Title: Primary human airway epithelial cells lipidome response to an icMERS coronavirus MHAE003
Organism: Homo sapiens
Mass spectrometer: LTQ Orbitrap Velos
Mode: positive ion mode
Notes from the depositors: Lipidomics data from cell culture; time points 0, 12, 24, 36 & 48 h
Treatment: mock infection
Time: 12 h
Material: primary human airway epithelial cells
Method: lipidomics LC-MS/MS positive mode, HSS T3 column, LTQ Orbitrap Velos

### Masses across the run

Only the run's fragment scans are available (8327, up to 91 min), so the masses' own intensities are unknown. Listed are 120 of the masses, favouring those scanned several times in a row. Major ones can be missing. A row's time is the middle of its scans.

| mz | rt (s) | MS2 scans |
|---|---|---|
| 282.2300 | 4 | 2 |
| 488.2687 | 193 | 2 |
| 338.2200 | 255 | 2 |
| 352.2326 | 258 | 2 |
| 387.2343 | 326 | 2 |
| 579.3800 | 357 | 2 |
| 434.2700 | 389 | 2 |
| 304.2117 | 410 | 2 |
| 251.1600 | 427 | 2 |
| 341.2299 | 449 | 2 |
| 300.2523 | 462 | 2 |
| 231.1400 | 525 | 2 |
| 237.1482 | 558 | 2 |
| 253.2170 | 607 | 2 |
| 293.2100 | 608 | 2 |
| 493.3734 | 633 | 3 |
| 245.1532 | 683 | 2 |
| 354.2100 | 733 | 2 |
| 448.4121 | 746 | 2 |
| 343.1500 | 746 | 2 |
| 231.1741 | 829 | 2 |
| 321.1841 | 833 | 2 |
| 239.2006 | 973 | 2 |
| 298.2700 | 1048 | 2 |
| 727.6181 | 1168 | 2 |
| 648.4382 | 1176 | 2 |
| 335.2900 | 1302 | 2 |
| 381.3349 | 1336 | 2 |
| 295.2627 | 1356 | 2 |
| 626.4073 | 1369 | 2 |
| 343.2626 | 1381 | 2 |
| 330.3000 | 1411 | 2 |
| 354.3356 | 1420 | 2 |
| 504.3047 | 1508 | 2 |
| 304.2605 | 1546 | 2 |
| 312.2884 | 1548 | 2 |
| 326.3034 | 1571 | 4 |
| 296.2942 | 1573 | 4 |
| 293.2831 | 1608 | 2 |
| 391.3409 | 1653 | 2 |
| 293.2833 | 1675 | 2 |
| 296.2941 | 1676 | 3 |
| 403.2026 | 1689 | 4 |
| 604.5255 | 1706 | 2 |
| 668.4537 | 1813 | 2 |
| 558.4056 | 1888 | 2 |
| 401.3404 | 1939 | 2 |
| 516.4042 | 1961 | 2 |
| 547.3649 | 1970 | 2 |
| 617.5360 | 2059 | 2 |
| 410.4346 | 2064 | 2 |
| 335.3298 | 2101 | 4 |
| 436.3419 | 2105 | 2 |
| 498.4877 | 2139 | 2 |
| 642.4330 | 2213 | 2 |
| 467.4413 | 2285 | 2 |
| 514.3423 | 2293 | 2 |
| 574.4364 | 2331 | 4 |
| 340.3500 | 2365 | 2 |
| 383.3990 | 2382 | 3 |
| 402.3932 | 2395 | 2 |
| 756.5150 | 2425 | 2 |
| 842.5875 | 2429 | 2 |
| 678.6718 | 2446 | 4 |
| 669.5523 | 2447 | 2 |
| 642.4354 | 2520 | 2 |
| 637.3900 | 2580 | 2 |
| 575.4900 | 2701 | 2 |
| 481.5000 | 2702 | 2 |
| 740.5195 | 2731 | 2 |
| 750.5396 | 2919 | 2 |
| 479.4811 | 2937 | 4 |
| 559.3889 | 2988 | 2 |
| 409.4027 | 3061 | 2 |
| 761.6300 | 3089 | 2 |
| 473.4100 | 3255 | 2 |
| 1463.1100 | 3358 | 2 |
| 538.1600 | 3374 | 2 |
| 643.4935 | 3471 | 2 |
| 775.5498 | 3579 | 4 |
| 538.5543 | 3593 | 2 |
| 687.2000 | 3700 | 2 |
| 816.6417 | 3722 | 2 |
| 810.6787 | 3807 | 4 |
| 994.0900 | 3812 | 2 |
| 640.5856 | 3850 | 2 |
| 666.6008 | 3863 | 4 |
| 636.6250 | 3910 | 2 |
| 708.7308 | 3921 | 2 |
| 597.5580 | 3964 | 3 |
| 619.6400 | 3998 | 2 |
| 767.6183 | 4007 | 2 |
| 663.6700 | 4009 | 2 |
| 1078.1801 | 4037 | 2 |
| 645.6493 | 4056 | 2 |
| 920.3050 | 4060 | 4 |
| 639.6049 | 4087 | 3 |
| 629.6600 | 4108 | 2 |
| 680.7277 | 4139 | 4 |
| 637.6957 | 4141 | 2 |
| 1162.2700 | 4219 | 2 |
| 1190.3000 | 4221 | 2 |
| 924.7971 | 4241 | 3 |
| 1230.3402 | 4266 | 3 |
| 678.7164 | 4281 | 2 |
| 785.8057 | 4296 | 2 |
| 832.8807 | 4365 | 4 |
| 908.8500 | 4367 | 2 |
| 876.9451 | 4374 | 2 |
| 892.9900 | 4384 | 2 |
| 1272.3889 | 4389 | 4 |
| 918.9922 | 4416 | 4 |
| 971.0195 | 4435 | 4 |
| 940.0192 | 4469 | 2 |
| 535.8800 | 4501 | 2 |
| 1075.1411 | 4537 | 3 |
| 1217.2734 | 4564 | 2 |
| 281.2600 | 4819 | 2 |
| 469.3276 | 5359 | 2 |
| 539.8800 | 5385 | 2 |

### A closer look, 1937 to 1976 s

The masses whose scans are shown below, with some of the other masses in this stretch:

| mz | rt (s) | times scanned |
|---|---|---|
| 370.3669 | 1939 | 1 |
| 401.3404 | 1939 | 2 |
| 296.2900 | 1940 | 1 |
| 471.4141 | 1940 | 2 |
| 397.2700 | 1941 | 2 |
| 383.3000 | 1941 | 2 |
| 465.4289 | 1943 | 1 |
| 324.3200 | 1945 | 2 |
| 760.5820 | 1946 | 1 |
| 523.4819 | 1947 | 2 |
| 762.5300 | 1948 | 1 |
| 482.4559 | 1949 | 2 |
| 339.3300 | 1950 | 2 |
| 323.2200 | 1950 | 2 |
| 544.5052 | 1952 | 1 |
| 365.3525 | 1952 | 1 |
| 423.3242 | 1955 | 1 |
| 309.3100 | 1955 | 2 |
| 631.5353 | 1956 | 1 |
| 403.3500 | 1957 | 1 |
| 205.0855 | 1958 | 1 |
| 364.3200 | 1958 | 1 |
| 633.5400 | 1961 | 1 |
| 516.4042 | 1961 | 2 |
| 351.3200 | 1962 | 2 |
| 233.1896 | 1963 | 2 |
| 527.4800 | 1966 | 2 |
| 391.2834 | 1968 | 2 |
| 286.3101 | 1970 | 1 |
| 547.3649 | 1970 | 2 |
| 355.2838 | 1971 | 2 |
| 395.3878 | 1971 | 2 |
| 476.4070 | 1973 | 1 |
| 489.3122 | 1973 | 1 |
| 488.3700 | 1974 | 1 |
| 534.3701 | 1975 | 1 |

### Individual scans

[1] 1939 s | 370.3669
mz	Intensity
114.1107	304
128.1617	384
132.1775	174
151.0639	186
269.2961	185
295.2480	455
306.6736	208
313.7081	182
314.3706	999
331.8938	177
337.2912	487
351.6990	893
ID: Best ion formula, uncertain: C23H48NO2+. A better scan would help confirm this. Some main peaks are unassigned, so the spectrum may be mixed.

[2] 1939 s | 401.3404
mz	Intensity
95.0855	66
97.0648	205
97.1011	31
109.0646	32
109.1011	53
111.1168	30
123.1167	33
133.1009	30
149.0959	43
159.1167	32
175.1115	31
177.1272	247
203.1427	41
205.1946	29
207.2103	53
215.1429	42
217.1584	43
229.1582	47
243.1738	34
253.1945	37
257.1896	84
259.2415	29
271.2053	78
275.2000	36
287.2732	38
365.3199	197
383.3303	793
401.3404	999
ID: Formula C27H44O2, ion [M+H]+. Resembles 7-alpha-hydroxy-4-cholesten-3-one (CC(C)CCCC(C)C1CCC2C3C(O)CC4=CC(=O)CCC4(C)C3CCC12C) but not peak for peak; possibly an isomer. The spectrum does not separate it from 7alpha-Hydroxy-4-cholesten-3-one (CC(C)CCCC(C)C1CCC2C3C(O)C=C4CC(=O)CCC4(C)C3CCC12C). Compound class: Steroids and steroid derivatives.
Annotated peaks:
- 95.0855 C7H11+
- 97.0648 C6H9O+
- 109.1011 C8H13+
- 111.1168 C8H15+
- 123.1167 C9H15+
- 149.0959 C10H13O+
- 175.1115 C12H15O+
- 177.1272 C12H17O+
- 203.1427 C14H19O+ (loss of C13H26O)
- 205.1946 C15H25+ (loss of C12H20O2)
- 207.2103 C15H27+ (loss of C12H18O2)
- 217.1584 C15H21O+ (loss of C12H24O)
- 229.1582 C16H21O+ (loss of C11H24O)
- 257.1896 C18H25O+ (loss of C9H20O)
- 271.2053 C19H27O+ (loss of C8H18O)
- 287.2732 C21H35+ (loss of C6H10O2)
- 365.3199 C27H41+ (loss of 2 H2O)
- 383.3303 C27H43O+ (loss of H2O)
- 401.3404 C27H45O2+ precursor

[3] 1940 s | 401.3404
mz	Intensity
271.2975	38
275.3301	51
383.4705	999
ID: Composition C27H45O2+; not identified further. A better scan would help confirm this. Some main peaks are unassigned, so the spectrum may be mixed.

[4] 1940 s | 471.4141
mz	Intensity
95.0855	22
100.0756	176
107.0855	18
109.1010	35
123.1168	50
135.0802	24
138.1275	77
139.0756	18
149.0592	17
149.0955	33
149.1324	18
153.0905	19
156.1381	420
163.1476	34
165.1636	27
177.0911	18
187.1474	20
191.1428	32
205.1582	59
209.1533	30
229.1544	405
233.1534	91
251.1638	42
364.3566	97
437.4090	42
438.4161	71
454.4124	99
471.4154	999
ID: By mass alone: 165.1636 C12H21+, 163.1476 C12H19+, 138.1275 C9H16N+, 123.1168 C9H15+, 109.1010 C8H13+, 95.0855 C7H11+. Ranked ion formulas (unconfirmed): C27H55N2O4+ 0.44.

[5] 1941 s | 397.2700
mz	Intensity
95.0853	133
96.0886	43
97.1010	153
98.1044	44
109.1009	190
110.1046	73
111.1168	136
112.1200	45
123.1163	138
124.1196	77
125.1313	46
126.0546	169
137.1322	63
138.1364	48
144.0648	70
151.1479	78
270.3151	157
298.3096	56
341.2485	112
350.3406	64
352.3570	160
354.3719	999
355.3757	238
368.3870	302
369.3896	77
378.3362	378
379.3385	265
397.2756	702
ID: By mass alone: 151.1479 C11H19+, 144.0648 C6H10NO3+, 137.1322 C10H17+, 123.1163 C9H15+, 111.1168 C8H15+, 109.1009 C8H13+, 97.1010 C7H13+, 95.0853 C7H11+.

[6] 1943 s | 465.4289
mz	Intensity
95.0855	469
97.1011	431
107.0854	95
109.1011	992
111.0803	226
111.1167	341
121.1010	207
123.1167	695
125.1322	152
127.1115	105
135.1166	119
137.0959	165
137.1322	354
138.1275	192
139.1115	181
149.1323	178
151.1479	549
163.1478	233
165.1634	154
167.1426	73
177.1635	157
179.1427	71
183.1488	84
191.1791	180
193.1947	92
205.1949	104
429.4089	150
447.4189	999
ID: Composition C30H57O3+; not identified further.
Annotated peaks:
- 95.0855 C7H11+
- 97.1011 C7H13+
- 107.0854 C8H11+
- 109.1011 C8H13+
- 111.0803 C7H11O+
- 111.1167 C8H15+
- 121.1010 C9H13+
- 123.1167 C9H15+
- 125.1322 C9H17+
- 127.1115 C8H15O+
- 135.1166 C10H15+
- 137.0959 C9H13O+
- 137.1322 C10H17+
- 139.1115 C9H15O+
- 149.1323 C11H17+
- 151.1479 C11H19+
- 163.1478 C12H19+
- 165.1634 C12H21+
- 167.1426 C11H19O+
- 177.1635 C13H21+
- 179.1427 C12H19O+
- 191.1791 C14H23+
- 193.1947 C14H25+
- 205.1949 C15H25+
- 429.4089 C30H53O+ (loss of 2 H2O)
- 447.4189 C30H55O2+ (loss of H2O)

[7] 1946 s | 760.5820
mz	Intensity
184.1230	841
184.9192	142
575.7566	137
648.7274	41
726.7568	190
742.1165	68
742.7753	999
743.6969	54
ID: Best ion formula, uncertain: C42H83NO8P+. Some main peaks are unassigned, so the spectrum may be mixed.

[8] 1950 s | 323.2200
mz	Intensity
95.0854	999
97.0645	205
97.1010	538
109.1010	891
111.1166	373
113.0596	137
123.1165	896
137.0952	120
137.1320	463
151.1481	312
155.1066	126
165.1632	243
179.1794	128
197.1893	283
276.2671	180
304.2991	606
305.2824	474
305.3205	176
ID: Ranked ion formulas (unconfirmed): C19H31O4+ 0.62. If C19H31O4+: assigned ions: 197.1893 C13H25O+, 179.1794 C13H23+, 165.1632 C12H21+, 155.1066 C9H15O2+, 151.1481 C11H19+, 137.1320 C10H17+, 137.0952 C9H13O+, 123.1165 C9H15+, 113.0596 C6H9O2+, 111.1166 C8H15+, 109.1010 C8H13+, 97.1010 C7H13+, 97.0645 C6H9O+, 95.0854 C7H11+.

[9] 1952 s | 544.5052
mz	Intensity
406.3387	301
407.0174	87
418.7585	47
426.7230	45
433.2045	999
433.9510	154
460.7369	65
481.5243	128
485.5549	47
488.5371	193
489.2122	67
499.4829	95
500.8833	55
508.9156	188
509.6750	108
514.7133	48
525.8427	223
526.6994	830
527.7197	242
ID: Likely inorganic or metal-containing ion.

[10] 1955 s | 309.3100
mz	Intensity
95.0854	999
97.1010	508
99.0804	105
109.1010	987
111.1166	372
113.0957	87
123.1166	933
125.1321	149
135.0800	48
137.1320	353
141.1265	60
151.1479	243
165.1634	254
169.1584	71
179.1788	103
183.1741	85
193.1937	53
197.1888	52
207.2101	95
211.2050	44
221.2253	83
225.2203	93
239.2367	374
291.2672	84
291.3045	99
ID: By mass alone: 109.1010 C8H13+, 97.1010 C7H13+, 95.0854 C7H11+.

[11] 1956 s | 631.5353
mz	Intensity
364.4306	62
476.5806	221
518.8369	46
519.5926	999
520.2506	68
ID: Likely inorganic or metal-containing ion. A better scan would help confirm this.

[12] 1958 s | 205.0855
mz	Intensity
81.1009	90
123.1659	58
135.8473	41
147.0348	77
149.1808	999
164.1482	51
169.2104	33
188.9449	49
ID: Best ion formula, uncertain: C12H13O3+. A better scan would help confirm this. Some main peaks are unassigned, so the spectrum may be mixed.

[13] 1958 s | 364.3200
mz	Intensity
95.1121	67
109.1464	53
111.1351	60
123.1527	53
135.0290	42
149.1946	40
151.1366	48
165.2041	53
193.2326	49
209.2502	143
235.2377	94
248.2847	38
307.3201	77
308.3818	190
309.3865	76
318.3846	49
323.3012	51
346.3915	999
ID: Best ion formula, uncertain: C23H42NO2+.

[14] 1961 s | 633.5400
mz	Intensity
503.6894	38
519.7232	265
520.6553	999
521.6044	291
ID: Likely inorganic or metal-containing ion.

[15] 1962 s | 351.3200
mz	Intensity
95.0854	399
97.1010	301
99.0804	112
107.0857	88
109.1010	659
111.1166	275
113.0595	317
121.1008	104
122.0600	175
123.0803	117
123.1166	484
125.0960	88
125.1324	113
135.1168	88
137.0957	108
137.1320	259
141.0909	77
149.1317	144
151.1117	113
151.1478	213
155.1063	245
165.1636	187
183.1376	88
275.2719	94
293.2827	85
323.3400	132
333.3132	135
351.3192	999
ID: By mass alone: 151.1478 C11H19+, 151.1117 C10H15O+, 149.1317 C11H17+, 137.1320 C10H17+, 135.1168 C10H15+, 125.1324 C9H17+, 123.1166 C9H15+, 121.1008 C9H13+, 111.1166 C8H15+, 109.1010 C8H13+, 107.0857 C8H11+, 97.1010 C7H13+, 95.0854 C7H11+.

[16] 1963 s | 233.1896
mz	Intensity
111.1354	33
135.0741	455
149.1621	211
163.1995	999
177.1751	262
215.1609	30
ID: Composition C16H25O+; not identified further. A better scan would help confirm this. Some main peaks are unassigned, so the spectrum may be mixed.

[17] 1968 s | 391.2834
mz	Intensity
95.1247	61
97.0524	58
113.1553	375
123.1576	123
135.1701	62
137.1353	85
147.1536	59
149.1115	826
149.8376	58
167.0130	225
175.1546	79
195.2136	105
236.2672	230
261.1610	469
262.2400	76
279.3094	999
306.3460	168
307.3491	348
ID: Best ion formula, uncertain: C24H39O4+. A better scan would help confirm this. Some main peaks are unassigned, so the spectrum may be mixed.

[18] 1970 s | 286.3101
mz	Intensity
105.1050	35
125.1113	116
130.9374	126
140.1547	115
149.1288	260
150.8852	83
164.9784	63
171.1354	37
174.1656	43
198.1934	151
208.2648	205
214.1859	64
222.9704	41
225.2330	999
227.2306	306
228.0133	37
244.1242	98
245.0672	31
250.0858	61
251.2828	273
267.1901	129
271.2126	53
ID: Best ion formula, uncertain: C18H40NO+. A better scan would help confirm this. Some main peaks are unassigned, so the spectrum may be mixed.

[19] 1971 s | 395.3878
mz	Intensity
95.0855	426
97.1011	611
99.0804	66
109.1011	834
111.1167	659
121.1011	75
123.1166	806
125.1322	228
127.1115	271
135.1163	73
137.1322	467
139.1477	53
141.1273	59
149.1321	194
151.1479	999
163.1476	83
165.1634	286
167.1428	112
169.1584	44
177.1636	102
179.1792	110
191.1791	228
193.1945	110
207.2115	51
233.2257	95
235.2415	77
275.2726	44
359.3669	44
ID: Ion C26H51O2+, likely [M+H]+ of C26H50O2; structure open.
Annotated peaks:
- 95.0855 C7H11+
- 97.1011 C7H13+
- 99.0804 C6H11O+
- 109.1011 C8H13+
- 111.1167 C8H15+
- 121.1011 C9H13+
- 123.1166 C9H15+
- 125.1322 C9H17+
- 127.1115 C8H15O+
- 135.1163 C10H15+
- 137.1322 C10H17+
- 139.1477 C10H19+
- 141.1273 C9H17O+
- 149.1321 C11H17+
- 151.1479 C11H19+
- 163.1476 C12H19+
- 165.1634 C12H21+
- 167.1428 C11H19O+
- 169.1584 C11H21O+
- 177.1636 C13H21+
- 179.1792 C13H23+
- 191.1791 C14H23+
- 193.1945 C14H25+
- 207.2115 C15H27+ (loss of C11H24O2)
- 235.2415 C17H31+ (loss of C9H20O2)
- 359.3669 C26H47+ (loss of 2 H2O)

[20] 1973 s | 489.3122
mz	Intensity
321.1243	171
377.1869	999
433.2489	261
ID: Ion C29H46O4P+, likely [M+H]+ of C29H45O4P; structure open.
Annotated peaks:
- 321.1243 C17H22O4P+ (loss of C12H24)
- 377.1869 C21H30O4P+ (loss of C8H16)
- 433.2489 C25H38O4P+ (loss of C4H8)
Structure candidates for C29H45O4P [M+H]+, most likely first:
- bis(2,4-ditert-butylphenyl) methyl phosphate, COP(=O)(Oc1ccc(C(C)(C)C)cc1C(C)(C)C)Oc1ccc(C(C)(C)C)cc1C(C)(C)C (0.20)
- something else (0.80)

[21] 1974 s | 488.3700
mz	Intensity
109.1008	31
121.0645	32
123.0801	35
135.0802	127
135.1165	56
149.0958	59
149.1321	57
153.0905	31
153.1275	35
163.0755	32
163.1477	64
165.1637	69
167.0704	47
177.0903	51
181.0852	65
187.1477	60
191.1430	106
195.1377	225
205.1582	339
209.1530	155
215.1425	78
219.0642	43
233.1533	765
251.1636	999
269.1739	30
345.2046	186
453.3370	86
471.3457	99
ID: Ion C30H50NO4+, likely [M+NH4]+ of C30H46O4; structure open.
Annotated peaks:
- 135.0802 C9H11O+
- 135.1165 C10H15+
- 149.0958 C10H13O+
- 149.1321 C11H17+
- 163.1477 C12H19+
- 165.1637 C12H21+
- 167.0704 C9H11O3+
- 177.0903 C11H13O2+
- 181.0852 C10H13O3+
- 187.1477 C14H19+
- 191.1430 C13H19O+
- 195.1377 C12H19O2+
- 205.1582 C14H21O+
- 209.1530 C13H21O2+
- 215.1425 C15H19O+
- 219.0642 C12H11O4+
- 233.1533 C15H21O2+
- 251.1636 C15H23O3+
- 345.2046 C21H29O4+ (loss of C9H21N)
- 453.3370 C30H45O3+ (loss of H2O + NH3)
- 471.3457 C30H47O4+ (loss of NH3)

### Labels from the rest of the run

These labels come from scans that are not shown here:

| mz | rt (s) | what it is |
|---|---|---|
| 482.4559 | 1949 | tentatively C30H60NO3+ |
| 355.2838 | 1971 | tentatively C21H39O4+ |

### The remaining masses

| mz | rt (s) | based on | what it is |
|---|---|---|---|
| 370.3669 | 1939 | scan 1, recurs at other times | tentatively C23H48NO2+ (the spectrum may be mixed) (perhaps background, or a peak's tail) |
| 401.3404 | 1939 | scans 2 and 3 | tentatively 7-alpha-hydroxy-4-cholesten-3-one or an isomer, C27H44O2 [M+H]+ |
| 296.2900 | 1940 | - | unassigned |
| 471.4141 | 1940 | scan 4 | unassigned |
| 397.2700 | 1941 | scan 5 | unassigned |
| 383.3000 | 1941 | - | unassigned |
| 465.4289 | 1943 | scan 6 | C30H57O3+ |
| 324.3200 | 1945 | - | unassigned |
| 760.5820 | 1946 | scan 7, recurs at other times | tentatively C42H83NO8P+ (the spectrum may be mixed) (perhaps background, or a peak's tail) |
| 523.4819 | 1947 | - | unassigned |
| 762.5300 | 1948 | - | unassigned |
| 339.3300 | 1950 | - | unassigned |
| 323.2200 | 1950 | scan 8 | unassigned |
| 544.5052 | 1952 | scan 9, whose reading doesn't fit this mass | unassigned |
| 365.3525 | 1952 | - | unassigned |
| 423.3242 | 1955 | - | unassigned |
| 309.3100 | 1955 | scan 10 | unassigned |
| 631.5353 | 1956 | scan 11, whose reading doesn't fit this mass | unassigned |
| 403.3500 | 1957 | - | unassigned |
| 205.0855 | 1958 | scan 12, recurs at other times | tentatively C12H13O3+ (the spectrum may be mixed) (perhaps background, or a peak's tail) |
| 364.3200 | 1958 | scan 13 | tentatively C23H42NO2+ |
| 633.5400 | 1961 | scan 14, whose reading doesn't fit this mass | unassigned |
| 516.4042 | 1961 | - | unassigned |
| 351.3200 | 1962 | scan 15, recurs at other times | unassigned (perhaps background, or a peak's tail) |
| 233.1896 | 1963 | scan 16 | probably C16H25O+ (the spectrum may be mixed) |
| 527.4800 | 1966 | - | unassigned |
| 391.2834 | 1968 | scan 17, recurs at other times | tentatively C24H39O4+ (the spectrum may be mixed) (perhaps background, or a peak's tail) |
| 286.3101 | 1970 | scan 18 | tentatively C18H40NO+ (the spectrum may be mixed) |
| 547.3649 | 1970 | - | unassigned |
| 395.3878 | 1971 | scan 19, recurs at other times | probably C26H50O2 [M+H]+ (perhaps background, or a peak's tail) |
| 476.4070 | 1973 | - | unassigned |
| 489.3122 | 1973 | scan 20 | probably C29H45O4P [M+H]+ |
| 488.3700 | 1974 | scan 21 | probably C30H46O4 [M+NH4]+ |
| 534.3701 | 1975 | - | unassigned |